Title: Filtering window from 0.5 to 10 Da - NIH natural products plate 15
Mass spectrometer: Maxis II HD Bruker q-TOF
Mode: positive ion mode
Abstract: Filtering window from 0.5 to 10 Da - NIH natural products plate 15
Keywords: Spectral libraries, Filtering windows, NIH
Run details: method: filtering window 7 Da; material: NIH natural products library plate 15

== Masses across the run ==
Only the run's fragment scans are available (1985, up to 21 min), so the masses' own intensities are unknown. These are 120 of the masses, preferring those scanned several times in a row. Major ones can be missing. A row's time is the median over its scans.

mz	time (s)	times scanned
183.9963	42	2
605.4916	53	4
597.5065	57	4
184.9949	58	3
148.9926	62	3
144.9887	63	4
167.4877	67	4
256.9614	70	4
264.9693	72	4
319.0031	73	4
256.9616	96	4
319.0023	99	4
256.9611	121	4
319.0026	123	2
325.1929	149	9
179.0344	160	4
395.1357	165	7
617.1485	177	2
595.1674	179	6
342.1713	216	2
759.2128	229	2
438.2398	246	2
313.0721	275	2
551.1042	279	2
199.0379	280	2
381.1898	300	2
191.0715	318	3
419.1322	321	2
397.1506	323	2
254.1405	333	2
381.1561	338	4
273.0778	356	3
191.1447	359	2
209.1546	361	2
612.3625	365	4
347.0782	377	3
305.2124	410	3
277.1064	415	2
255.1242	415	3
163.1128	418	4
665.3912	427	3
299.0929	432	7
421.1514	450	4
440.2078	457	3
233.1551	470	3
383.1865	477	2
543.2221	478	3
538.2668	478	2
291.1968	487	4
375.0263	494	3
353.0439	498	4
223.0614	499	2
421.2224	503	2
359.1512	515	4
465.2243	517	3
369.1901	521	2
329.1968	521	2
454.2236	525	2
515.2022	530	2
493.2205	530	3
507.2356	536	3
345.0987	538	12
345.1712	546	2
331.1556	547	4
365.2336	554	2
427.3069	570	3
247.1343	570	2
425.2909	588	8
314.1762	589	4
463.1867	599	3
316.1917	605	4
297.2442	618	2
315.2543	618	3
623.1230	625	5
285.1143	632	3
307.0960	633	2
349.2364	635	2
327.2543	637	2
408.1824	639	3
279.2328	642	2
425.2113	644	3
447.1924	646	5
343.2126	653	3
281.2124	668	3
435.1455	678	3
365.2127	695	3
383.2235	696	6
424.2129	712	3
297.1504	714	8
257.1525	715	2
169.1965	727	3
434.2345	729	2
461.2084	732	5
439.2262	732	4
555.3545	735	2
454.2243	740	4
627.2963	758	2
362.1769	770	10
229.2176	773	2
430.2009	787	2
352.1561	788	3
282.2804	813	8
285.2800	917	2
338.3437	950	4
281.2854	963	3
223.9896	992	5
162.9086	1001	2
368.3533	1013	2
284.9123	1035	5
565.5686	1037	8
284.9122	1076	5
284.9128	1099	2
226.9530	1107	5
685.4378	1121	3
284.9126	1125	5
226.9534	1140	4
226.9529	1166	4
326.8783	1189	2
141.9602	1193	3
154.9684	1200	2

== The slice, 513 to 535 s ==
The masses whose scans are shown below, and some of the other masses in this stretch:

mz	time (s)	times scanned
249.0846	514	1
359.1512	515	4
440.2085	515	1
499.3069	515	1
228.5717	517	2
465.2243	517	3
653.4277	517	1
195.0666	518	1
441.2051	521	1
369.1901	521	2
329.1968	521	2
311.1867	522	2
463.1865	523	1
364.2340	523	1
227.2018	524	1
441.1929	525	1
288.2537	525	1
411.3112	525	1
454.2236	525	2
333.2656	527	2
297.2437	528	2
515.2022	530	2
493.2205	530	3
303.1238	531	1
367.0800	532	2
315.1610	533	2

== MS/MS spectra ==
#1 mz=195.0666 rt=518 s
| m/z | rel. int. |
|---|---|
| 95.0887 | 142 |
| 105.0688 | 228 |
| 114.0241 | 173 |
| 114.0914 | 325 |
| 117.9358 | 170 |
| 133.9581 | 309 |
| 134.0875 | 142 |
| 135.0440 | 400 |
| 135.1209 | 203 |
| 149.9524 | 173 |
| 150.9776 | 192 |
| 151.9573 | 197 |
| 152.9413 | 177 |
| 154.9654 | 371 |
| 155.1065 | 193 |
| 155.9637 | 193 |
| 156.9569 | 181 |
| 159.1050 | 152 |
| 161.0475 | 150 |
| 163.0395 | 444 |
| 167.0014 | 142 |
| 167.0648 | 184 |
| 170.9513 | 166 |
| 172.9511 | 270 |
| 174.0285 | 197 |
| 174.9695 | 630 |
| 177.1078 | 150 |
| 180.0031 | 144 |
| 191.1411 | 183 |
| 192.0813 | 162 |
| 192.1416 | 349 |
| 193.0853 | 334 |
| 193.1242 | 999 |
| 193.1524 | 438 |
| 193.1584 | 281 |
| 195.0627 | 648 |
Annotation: Ion formula C10H11O4+; adduct and structure open. Possibly formed in the source.

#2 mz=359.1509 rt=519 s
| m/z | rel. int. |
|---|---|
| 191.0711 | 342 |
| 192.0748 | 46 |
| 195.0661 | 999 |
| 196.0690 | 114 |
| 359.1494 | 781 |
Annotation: [M+H]+ of 3-(3,4-dimethoxyphenyl)-1-(2,4,6-trimethoxyphenyl)prop-2-en-1-one (C20H22O6); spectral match. COc1cc(OC)c(C(=O)C=Cc2ccc(OC)c(OC)c2)c(OC)c1. Class: Phenylpropanoids and polyketides / Linear 1,3-diarylpropanoids.
Annotated peaks:
  191.0711 C11H11O3+ from *C(=O)C=Cc1ccc(OC)c(OC)c1
  195.0661 C10H11O4+ from *C(=O)c1c(OC)cc(OC)cc1OC
  359.1494 C20H23O6+ (precursor)

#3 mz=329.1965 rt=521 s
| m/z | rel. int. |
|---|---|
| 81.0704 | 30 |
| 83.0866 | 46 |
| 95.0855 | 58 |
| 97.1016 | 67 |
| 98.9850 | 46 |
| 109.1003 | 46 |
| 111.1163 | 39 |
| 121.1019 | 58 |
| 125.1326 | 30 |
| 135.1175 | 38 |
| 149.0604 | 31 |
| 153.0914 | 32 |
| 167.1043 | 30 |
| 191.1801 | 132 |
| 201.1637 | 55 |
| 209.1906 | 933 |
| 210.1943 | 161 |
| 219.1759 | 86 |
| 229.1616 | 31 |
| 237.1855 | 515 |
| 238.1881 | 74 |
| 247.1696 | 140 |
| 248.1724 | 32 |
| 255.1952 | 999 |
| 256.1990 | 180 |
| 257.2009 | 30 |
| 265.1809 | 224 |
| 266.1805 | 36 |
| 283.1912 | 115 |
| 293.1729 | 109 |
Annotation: Tentative: 2-[(1S)-1-carboxyundecyl]-5-oxotetrahydrofuran-2-carboxylic acid (C17H28O6, [M+H]+), CCCCCCCCCCC(C(=O)O)C1(C(=O)O)CCC(=O)O1, or a close isomer. Branching and double-bond position are not determined by this spectrum. (Organic acids and derivatives > Carboxylic acids and derivatives).
Annotated peaks:
  81.0704 C6H9+
  83.0866 C6H11+
  95.0855 C7H11+
  111.1163 C8H15+
  121.1019 C9H13+
  135.1175 C10H15+
  149.0604 C9H9O2+
  153.0914 C9H13O2+
  191.1801 C14H23+
  201.1637 C15H21+
  209.1906 C14H25O+
  219.1759 C15H23O+
  237.1855 C15H25O2+ loss of C2H4O4
  247.1696 C16H23O2+
  255.1952 C15H27O3+ loss of C2H2O3
  265.1809 C16H25O3+ loss of CH2O2 + H2O
  283.1912 C16H27O4+ loss of CH2O2

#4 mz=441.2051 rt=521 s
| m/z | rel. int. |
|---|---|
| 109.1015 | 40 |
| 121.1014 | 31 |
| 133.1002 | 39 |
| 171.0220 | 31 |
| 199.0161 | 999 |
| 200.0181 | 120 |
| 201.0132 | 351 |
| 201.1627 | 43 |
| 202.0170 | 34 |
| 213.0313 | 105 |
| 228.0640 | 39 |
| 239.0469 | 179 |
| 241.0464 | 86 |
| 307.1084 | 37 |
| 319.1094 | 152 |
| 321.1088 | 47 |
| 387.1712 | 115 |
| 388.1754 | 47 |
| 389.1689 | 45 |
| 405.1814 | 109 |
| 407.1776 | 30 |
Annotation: Ion C23H34ClO6+, likely [M+H]+ of C23H33ClO6; structure open.
Annotated peaks:
  199.0161 C9H8ClO3+
  213.0313 C10H10ClO3+
  239.0469 C12H12ClO3+
  241.0464 C8H14ClO6+
  321.1088 C14H22ClO6+
  387.1712 C23H28ClO3+ loss of 3 H2O
  405.1814 C23H30ClO4+ loss of 2 H2O
Possible structures for C23H33ClO6 [M+H]+ (probability):
  CC(=CCc1c(O)c(Cl)c(C)c(C=O)c1O)CCC=C(C)C(O)CC(O)C(C)(C)O (in silico) 11%
  CC(=CCc1c(O)c(Cl)c(C)c(C=O)c1O)CCC=C(CO)CCC(O)C(C)(C)O (in silico) 5%
  not listed 84%

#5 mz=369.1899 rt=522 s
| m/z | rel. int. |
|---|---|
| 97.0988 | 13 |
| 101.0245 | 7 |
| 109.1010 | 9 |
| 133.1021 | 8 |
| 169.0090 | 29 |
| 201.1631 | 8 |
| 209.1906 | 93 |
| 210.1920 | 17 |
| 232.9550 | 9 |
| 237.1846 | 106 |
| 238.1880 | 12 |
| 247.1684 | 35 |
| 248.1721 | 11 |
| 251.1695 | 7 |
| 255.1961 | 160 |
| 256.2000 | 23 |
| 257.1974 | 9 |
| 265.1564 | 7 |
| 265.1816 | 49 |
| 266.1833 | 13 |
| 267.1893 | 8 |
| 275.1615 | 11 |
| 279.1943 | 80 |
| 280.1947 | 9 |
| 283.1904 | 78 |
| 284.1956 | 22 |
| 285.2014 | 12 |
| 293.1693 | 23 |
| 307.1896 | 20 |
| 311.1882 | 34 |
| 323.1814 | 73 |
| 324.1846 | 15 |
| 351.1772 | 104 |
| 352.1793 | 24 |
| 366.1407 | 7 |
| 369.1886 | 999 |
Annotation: Tentatively 3-Hydroxytetradecane-1,3,4-tricarboxylate, CCCCCCCCCCC(C(=O)O)C(O)(CCC(=O)O)C(=O)O or a related isomer (C17H30O7, [M+Na]+). Likely class: Carboxylic acids and derivatives.
Annotated peaks:
  101.0245 C4H5O3+
  109.1010 C8H13+
  133.1021 C10H13+
  209.1906 C14H25O+
  255.1961 C15H27O3+
  265.1816 C16H25O3+
  275.1615 C15H24NaO3+ loss of C2H6O4
  279.1943 C15H28NaO3+ loss of C2H2O4
  307.1896 C16H28NaO4+ loss of CH2O3
  311.1882 C17H27O5+
  351.1772 C17H28NaO6+ loss of H2O
  369.1886 C17H30NaO7+ (precursor)
Possible structures for C17H30O7 [M+Na]+ (probability):
  3-Hydroxytetradecane-1,3,4-tricarboxylate, CCCCCCCCCCC(C(=O)O)C(O)(CCC(=O)O)C(=O)O 44%
  2-hydroxytetradecane-1,2,3-tricarboxylic acid, CCCCCCCCCCCC(C(=O)O)C(O)(CC(=O)O)C(=O)O 13%
  2,3-dihydroxy-2-tridecanoylbutanedioic acid, CCCCCCCCCCCCC(=O)C(O)(C(=O)O)C(O)C(=O)O 6%
  2-hydroxy-2-(2-oxo-2-undecoxyethyl)butanedioic acid, CCCCCCCCCCCOC(=O)CC(O)(CC(=O)O)C(=O)O 4%
  1-dodecoxyethane-1,1,2-tricarboxylic acid, CCCCCCCCCCCCOC(CC(=O)O)(C(=O)O)C(=O)O 3%
  not listed 30%

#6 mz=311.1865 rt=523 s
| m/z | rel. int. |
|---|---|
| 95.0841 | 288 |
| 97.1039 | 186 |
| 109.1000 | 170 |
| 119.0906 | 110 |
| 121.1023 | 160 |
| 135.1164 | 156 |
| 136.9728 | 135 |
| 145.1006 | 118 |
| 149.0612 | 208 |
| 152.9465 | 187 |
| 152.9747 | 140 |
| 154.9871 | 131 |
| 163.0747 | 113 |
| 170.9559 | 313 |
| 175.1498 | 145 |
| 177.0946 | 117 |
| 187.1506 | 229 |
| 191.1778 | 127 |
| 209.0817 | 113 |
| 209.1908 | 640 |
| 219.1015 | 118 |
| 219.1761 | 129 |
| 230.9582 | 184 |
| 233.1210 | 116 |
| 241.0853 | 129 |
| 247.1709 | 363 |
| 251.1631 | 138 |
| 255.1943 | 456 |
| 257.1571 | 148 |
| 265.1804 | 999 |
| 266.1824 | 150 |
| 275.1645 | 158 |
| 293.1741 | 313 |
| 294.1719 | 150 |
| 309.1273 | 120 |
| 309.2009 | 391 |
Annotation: Appears at about the same time as scan 3, and the two masses fit one molecule, C17H28O6, as [M+H]+ there and [M+H-H2O]+ here. The ion is then C17H27O5+.

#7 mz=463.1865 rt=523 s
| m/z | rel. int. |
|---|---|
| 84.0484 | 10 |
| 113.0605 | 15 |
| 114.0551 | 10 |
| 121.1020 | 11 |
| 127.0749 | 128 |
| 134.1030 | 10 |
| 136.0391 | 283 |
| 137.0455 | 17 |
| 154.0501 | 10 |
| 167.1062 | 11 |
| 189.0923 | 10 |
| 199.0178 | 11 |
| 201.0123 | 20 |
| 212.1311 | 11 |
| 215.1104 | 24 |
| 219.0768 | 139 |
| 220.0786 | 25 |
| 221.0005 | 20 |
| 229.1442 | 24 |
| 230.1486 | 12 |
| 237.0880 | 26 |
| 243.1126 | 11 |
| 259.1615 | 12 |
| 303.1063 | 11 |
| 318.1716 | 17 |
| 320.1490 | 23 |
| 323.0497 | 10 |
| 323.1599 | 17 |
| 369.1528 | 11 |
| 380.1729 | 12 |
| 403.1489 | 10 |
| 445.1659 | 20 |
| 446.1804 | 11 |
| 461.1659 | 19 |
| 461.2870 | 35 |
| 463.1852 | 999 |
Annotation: Appears at about the same time as scan 4, and the two masses fit one molecule, C23H33ClO6, as [M+H]+ there and [M+Na]+ here. So this ion is probably C23H33ClNaO6+.

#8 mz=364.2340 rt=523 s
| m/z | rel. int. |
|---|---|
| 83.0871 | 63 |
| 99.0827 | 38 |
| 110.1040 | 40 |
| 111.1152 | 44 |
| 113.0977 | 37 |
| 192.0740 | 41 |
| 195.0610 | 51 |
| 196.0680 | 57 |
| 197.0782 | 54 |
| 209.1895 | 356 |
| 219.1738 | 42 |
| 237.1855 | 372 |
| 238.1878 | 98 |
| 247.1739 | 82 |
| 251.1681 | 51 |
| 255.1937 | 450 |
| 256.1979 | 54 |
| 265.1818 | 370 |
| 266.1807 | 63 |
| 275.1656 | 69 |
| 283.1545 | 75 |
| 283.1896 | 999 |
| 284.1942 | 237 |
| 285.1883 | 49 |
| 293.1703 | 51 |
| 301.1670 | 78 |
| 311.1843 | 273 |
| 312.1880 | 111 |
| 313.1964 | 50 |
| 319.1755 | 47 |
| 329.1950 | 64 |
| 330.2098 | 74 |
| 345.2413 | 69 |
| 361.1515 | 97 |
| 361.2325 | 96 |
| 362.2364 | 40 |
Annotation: Comes out with scan 5, and the two masses fit one molecule, C17H30O7, as [M+Na]+ there and [M+NH4]+ here. So this ion is probably C17H34NO7+.
Annotated peaks:
  209.1895 C14H25O+
  219.1738 C15H23O+
  237.1855 C15H25O2+
  265.1818 C16H25O3+
  275.1656 C17H23O3+
  283.1545 C15H23O5+
  283.1896 C16H27O4+
  301.1670 C15H25O6+
  311.1843 C17H27O5+ loss of 2 H2O + NH3
  319.1755 C15H27O7+ loss of C2H7N
  329.1950 C17H29O6+ loss of H2O + NH3
Possible structures for C17H30O7 [M+NH4]+ (probability):
  3-Hydroxytetradecane-1,3,4-tricarboxylate, CCCCCCCCCCC(C(=O)O)C(O)(CCC(=O)O)C(=O)O 47%
  2-hydroxytetradecane-1,2,3-tricarboxylic acid, CCCCCCCCCCCC(C(=O)O)C(O)(CC(=O)O)C(=O)O 4%
  not listed 49%

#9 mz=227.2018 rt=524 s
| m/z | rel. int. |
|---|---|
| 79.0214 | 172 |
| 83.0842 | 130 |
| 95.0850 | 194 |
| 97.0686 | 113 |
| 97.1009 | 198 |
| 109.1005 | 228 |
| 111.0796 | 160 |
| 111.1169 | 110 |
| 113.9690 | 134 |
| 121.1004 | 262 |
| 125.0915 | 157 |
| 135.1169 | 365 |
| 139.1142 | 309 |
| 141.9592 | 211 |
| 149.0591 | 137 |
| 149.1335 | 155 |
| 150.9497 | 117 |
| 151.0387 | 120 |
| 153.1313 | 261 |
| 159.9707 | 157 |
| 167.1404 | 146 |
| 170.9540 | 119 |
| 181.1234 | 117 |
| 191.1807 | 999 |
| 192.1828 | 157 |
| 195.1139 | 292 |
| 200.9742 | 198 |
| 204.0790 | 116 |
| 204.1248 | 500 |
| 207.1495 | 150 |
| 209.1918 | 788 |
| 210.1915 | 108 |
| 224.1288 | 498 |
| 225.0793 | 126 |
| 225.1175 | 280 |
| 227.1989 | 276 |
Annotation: Ion formula C14H27O2+; adduct and structure open. Possibly formed in the source. Much of the strong signal is not assigned to this ion.

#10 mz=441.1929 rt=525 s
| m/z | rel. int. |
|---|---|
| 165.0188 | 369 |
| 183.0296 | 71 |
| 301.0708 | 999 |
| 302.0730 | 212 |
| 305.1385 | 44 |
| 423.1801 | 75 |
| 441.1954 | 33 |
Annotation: Ion formula C25H29O7+; adduct and structure open. Likely class: Flavonoids.
Annotated peaks:
  165.0188 C8H5O4+
  183.0296 C8H7O5+
  301.0708 C16H13O6+
  305.1385 C17H21O5+
  423.1801 C25H27O6+ loss of H2O
  441.1954 C25H29O7+ (precursor)

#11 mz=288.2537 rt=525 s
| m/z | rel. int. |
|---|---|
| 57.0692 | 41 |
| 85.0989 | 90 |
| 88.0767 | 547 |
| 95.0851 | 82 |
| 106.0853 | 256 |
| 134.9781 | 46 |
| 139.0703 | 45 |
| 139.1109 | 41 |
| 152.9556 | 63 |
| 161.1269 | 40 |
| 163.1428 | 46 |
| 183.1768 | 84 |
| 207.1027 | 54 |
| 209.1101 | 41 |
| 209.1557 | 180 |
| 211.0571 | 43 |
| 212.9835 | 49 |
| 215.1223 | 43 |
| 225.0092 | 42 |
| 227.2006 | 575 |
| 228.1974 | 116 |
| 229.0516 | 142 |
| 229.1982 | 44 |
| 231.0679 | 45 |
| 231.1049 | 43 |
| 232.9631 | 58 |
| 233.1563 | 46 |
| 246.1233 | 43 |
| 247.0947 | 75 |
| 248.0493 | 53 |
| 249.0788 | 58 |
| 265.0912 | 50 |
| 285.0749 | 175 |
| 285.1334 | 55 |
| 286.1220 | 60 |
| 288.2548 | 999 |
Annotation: Tentatively Lauryl diethanolamide, CCCCCCCCCCCC(=O)N(CCO)CCO or a related isomer (C16H33NO3, [M+H]+). Likely class: Fatty Acyls.
Annotated peaks:
  57.0692 C4H9+
  88.0767 C4H10NO+
  95.0851 C7H11+
  227.2006 C14H27O2+ loss of C2H7NO
  228.1974 C13H26NO2+ loss of C3H8O
  288.2548 C16H34NO3+ (precursor)

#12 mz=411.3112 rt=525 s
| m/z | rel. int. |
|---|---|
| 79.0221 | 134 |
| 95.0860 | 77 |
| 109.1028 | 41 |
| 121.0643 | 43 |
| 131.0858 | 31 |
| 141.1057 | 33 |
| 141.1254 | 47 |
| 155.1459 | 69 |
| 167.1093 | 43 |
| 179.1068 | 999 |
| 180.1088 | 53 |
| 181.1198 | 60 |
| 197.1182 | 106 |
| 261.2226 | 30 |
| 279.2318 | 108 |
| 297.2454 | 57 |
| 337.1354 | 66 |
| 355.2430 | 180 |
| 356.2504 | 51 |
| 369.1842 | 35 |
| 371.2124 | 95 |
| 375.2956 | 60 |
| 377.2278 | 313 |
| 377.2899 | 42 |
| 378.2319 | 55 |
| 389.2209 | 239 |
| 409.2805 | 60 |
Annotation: Ion formula C24H43O5+; adduct and structure open.
Annotated peaks:
  95.0860 C7H11+
  121.0643 C8H9O+
  179.1068 C11H15O2+
  197.1182 C11H17O3+
  279.2318 C18H31O2+
Possible structures (probability):
  CCCCCCCCCC(O)C(C)C(O)C(C=C(C)C1=CC(=O)C(C)CO1)CO as [M+H]+ 15%
  Sorbitan monooleate, CCCCCCCCC=CCCCCCCCC(=O)OCC(O)C1OCC(O)C1O as [M+H-H2O]+ 7%
  CCCCCCCCCC(=O)OCC1(CO)CC(=CC(C(C)C)C(C)C)C(=O)O1 as [M+H]+ 3%
  CCCCCCCCCC(C)(C)C(=O)OCC1(CO)CC(=C(CC)CC)C(=O)O1 as [M+H]+ 3%
  not listed 72%

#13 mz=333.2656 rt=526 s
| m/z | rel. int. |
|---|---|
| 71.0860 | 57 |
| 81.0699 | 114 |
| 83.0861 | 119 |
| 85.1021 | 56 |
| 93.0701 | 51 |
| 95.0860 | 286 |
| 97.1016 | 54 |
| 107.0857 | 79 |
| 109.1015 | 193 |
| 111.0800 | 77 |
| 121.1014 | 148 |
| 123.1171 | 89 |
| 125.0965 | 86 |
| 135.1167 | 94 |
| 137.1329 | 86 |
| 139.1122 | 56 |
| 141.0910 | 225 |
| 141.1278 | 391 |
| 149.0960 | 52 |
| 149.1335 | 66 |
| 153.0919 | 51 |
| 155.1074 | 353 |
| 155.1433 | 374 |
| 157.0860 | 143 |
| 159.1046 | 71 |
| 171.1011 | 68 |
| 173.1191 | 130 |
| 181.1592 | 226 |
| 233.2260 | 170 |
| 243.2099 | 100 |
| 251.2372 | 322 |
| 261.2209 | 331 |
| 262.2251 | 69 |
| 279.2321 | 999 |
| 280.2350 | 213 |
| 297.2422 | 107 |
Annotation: Ion formula C18H37O5+; adduct and structure open. Another ion of the same compound would help confirm this.
Annotated peaks:
  71.0860 C5H11+
  81.0699 C6H9+
  83.0861 C6H11+
  85.1021 C6H13+
  93.0701 C7H9+
  95.0860 C7H11+
  97.1016 C7H13+
  107.0857 C8H11+
  109.1015 C8H13+
  111.0800 C7H11O+
  121.1014 C9H13+
  123.1171 C9H15+
  125.0965 C8H13O+
  135.1167 C10H15+
  137.1329 C10H17+
  139.1122 C9H15O+
  141.0910 C8H13O2+
  141.1278 C9H17O+
  149.0960 C10H13O+
  149.1335 C11H17+
  153.0919 C9H13O2+
  155.1074 C9H15O2+
  155.1433 C10H19O+
  157.0860 C8H13O3+
  171.1011 C9H15O3+
  181.1592 C12H21O+
  233.2260 C17H29+
  243.2099 C18H27+
  251.2372 C17H31O+
  261.2209 C18H29O+
  279.2321 C18H31O2+ loss of 3 H2O
  297.2422 C18H33O3+ loss of 2 H2O

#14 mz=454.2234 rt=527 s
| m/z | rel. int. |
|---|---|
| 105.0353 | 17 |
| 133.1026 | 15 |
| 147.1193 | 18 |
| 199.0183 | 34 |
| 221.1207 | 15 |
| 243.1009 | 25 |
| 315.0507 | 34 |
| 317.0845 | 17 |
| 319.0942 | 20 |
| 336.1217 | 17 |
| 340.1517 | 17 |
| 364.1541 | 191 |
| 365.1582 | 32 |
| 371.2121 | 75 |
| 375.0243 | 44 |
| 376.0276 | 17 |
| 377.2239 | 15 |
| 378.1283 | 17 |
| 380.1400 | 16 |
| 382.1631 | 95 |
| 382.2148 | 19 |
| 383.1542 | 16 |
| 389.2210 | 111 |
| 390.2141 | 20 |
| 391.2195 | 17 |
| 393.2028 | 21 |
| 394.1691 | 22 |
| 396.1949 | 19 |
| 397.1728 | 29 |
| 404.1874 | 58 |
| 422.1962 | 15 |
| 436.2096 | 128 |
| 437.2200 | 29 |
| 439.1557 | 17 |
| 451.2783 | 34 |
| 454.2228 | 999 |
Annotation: Best ion formula, uncertain: C26H32NO6+. This scan alone may not settle the call.

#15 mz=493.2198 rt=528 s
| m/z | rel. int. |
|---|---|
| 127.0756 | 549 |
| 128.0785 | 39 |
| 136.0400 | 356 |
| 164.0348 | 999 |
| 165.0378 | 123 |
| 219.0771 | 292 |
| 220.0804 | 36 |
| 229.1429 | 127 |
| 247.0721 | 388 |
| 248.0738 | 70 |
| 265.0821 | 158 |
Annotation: Ion C24H33N2O9+, likely [M+H]+ of C24H32N2O9; structure open. Likely class: Benzene and substituted derivatives.
Annotated peaks:
  127.0756 C7H11O2+
  136.0400 C7H6NO2+
  164.0348 C8H6NO3+
  219.0771 C11H11N2O3+
  229.1429 C12H21O4+
  247.0721 C12H11N2O4+
  265.0821 C12H13N2O5+
Possible structures for C24H32N2O9 [M+H]+ (probability):
  CC=C(NC(=O)c1cccc(NC=O)c1O)C(=O)OC(C)C(OC(=O)C(C)CC)C(CC)C(=O)O 21%
  Antimycin A5b, CCC1C(=O)OC(C)C(NC(=O)c2cccc(NC=O)c2O)C(=O)OC(C)C1OC(=O)CC(C)C 4%
  not listed 75%

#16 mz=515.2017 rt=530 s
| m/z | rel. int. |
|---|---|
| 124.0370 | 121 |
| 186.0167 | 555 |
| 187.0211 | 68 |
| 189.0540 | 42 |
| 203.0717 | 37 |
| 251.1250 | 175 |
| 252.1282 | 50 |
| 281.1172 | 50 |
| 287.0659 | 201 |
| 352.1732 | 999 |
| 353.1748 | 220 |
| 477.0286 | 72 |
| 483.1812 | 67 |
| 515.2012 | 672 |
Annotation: Comes out with scan 15, and the two masses fit one molecule, C24H32N2O9, as [M+H]+ there and [M+Na]+ here. C24H32N2O9, [M+Na]+: 2-ethyl-4-[(Z)-2-[(3-formamido-2-hydroxybenzoyl)amino]but-2-enoyl]oxy-3-(2-methylbutanoyloxy)pentanoic acid or an isomer (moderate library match). CCC(=NC(=O)c1cccc(NC=O)c1O)C(=O)OC(C)C(OC(=O)C(C)CC)C(CC)C(=O)O.
Annotated peaks:
  124.0370 C4H7NNaO2+
  186.0167 C8H5NNaO3+
  352.1732 C16H27NNaO6+
  515.2012 C24H32N2NaO9+ (precursor)

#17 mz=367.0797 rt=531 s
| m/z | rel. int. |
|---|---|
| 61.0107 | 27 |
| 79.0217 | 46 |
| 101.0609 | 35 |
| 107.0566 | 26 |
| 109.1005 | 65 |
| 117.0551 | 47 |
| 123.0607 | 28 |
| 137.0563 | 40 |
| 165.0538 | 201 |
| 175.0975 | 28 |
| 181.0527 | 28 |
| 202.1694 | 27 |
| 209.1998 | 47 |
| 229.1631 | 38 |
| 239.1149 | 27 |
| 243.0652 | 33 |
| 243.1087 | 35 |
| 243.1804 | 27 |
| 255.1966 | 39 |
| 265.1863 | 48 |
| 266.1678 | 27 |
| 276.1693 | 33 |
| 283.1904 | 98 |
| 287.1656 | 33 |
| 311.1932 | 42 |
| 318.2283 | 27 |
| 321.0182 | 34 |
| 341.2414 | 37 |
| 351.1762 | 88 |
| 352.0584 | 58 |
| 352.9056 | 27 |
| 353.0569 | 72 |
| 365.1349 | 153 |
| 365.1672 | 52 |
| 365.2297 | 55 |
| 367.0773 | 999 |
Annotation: Best ion formula, uncertain: C18H16NaO7+.

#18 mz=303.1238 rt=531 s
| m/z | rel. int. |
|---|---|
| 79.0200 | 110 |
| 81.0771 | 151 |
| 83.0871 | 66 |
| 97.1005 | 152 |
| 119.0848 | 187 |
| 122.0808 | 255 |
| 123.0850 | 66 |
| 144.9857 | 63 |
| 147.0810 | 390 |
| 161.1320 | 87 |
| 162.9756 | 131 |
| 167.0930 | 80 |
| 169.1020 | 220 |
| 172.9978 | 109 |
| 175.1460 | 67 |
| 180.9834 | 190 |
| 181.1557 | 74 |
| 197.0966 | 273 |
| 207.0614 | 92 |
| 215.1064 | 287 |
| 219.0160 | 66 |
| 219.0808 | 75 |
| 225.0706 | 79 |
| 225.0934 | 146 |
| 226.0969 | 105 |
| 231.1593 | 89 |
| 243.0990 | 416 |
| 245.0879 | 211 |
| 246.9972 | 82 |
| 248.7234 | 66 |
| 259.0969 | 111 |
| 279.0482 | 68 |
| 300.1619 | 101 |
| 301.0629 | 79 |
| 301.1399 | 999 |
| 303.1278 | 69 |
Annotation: Best ion formula, uncertain: C17H19O5+. Much of the strong signal is not assigned to this ion.

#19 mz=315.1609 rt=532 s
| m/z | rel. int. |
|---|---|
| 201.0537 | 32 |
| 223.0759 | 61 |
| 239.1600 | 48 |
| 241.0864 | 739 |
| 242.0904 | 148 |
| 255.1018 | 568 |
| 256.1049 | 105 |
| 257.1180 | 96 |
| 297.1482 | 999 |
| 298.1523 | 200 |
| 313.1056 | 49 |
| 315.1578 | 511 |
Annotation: [M+H]+ of C19H22O4; best candidate, uncertain: C=CC(C)(C)c1cc2cc3c(cc2oc1=O)OC(C(C)(C)O)C3. Likely class: Coumarins and derivatives.
Annotated peaks:
  241.0864 C15H13O3+ loss of C4H10O
  255.1018 C16H15O3+ loss of C3H8O
  257.1180 C16H17O3+ loss of C3H6O
  297.1482 C19H21O3+ loss of H2O
  315.1578 C19H23O4+ (precursor)
Possible structures for C19H22O4 [M+H]+ (probability):
  C=CC(C)(C)c1cc2cc3c(cc2oc1=O)OC(C(C)(C)O)C3 55%
  C=CC(C)(C)c1cc2ccc3c(c2oc1=O)CC(C(C)(C)O)O3 5%
  not listed 40%

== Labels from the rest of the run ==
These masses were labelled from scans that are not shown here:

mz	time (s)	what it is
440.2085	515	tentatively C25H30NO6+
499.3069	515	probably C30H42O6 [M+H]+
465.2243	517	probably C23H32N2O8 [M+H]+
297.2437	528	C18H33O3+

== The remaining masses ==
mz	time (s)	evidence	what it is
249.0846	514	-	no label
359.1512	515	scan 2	putatively 3-(3,4-dimethoxyphenyl)-1-(2,4,6-trimethoxyphenyl)prop-2-en-1-one, C20H22O6 [M+H]+
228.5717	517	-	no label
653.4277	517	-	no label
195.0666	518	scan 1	probably C10H11O4+
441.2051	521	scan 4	probably C23H33ClO6 [M+H]+
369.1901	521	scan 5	tentatively 3-Hydroxytetradecane-1,3,4-tricarboxylate or an isomer, C17H30O7 [M+Na]+
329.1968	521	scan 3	tentatively 2-[(1S)-1-carboxyundecyl]-5-oxotetrahydrofuran-2-carboxylic acid or an isomer, C17H28O6 [M+H]+
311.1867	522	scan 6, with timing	probably [M+H-H2O]+ of the molecule that gives 329.1968 (C17H28O6)
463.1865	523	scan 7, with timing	probably [M+Na]+ of the molecule that gives 441.2051 (C23H33ClO6)
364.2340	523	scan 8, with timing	probably [M+NH4]+ of the molecule that gives 369.1901 (tentatively 3-Hydroxytetradecane-1,3,4-tricarboxylate or an isomer)
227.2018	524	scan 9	probably C14H27O2+ (the spectrum may be mixed)
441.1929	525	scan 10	C25H29O7+
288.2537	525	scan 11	tentatively Lauryl diethanolamide or an isomer, C16H33NO3 [M+H]+, usually a lab contaminant
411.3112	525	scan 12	C24H43O5+
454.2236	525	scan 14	tentatively C26H32NO6+
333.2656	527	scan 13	probably C18H37O5+
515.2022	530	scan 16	tentatively 2-ethyl-4-[(Z)-2-[(3-formamido-2-hydroxybenzoyl)amino]but-2-enoyl]oxy-3-(2-methylbutanoyloxy)pentanoic acid or an isomer, C24H32N2O9 [M+Na]+
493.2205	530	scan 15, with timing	probably [M+H]+ of the molecule that gives 515.2022 (C24H32N2O9)
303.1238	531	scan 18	tentatively C17H19O5+ (the spectrum may be mixed)
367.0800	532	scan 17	tentatively C18H16NaO7+
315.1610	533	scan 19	tentatively C=CC(C)(C)c1cc2cc3c(cc2oc1=O)OC(C(C)(C)O)C3, C19H22O4 [M+H]+

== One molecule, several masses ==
- At 521 s, 2 masses probably come from one molecule, C23H33ClO6: 441.2051 [M+H]+ and 463.1865 [M+Na]+.
- At 521 s, 2 masses probably come from one molecule, tentatively 3-Hydroxytetradecane-1,3,4-tricarboxylate or an isomer (C17H30O7): 369.1901 [M+Na]+ and 364.2340 [M+NH4]+.
- At 521 s, 2 masses probably come from one molecule, tentatively 2-[(1S)-1-carboxyundecyl]-5-oxotetrahydrofuran-2-carboxylic acid or an isomer (C17H28O6): 329.1968 [M+H]+ and 311.1867 [M+H-H2O]+.
- At 530 s, 2 masses probably come from one molecule, tentatively 2-ethyl-4-[(Z)-2-[(3-formamido-2-hydroxybenzoyl)amino]but-2-enoyl]oxy-3-(2-methylbutanoyloxy)pentanoic acid or an isomer (C24H32N2O9): 515.2022 [M+Na]+ and 493.2205 [M+H]+.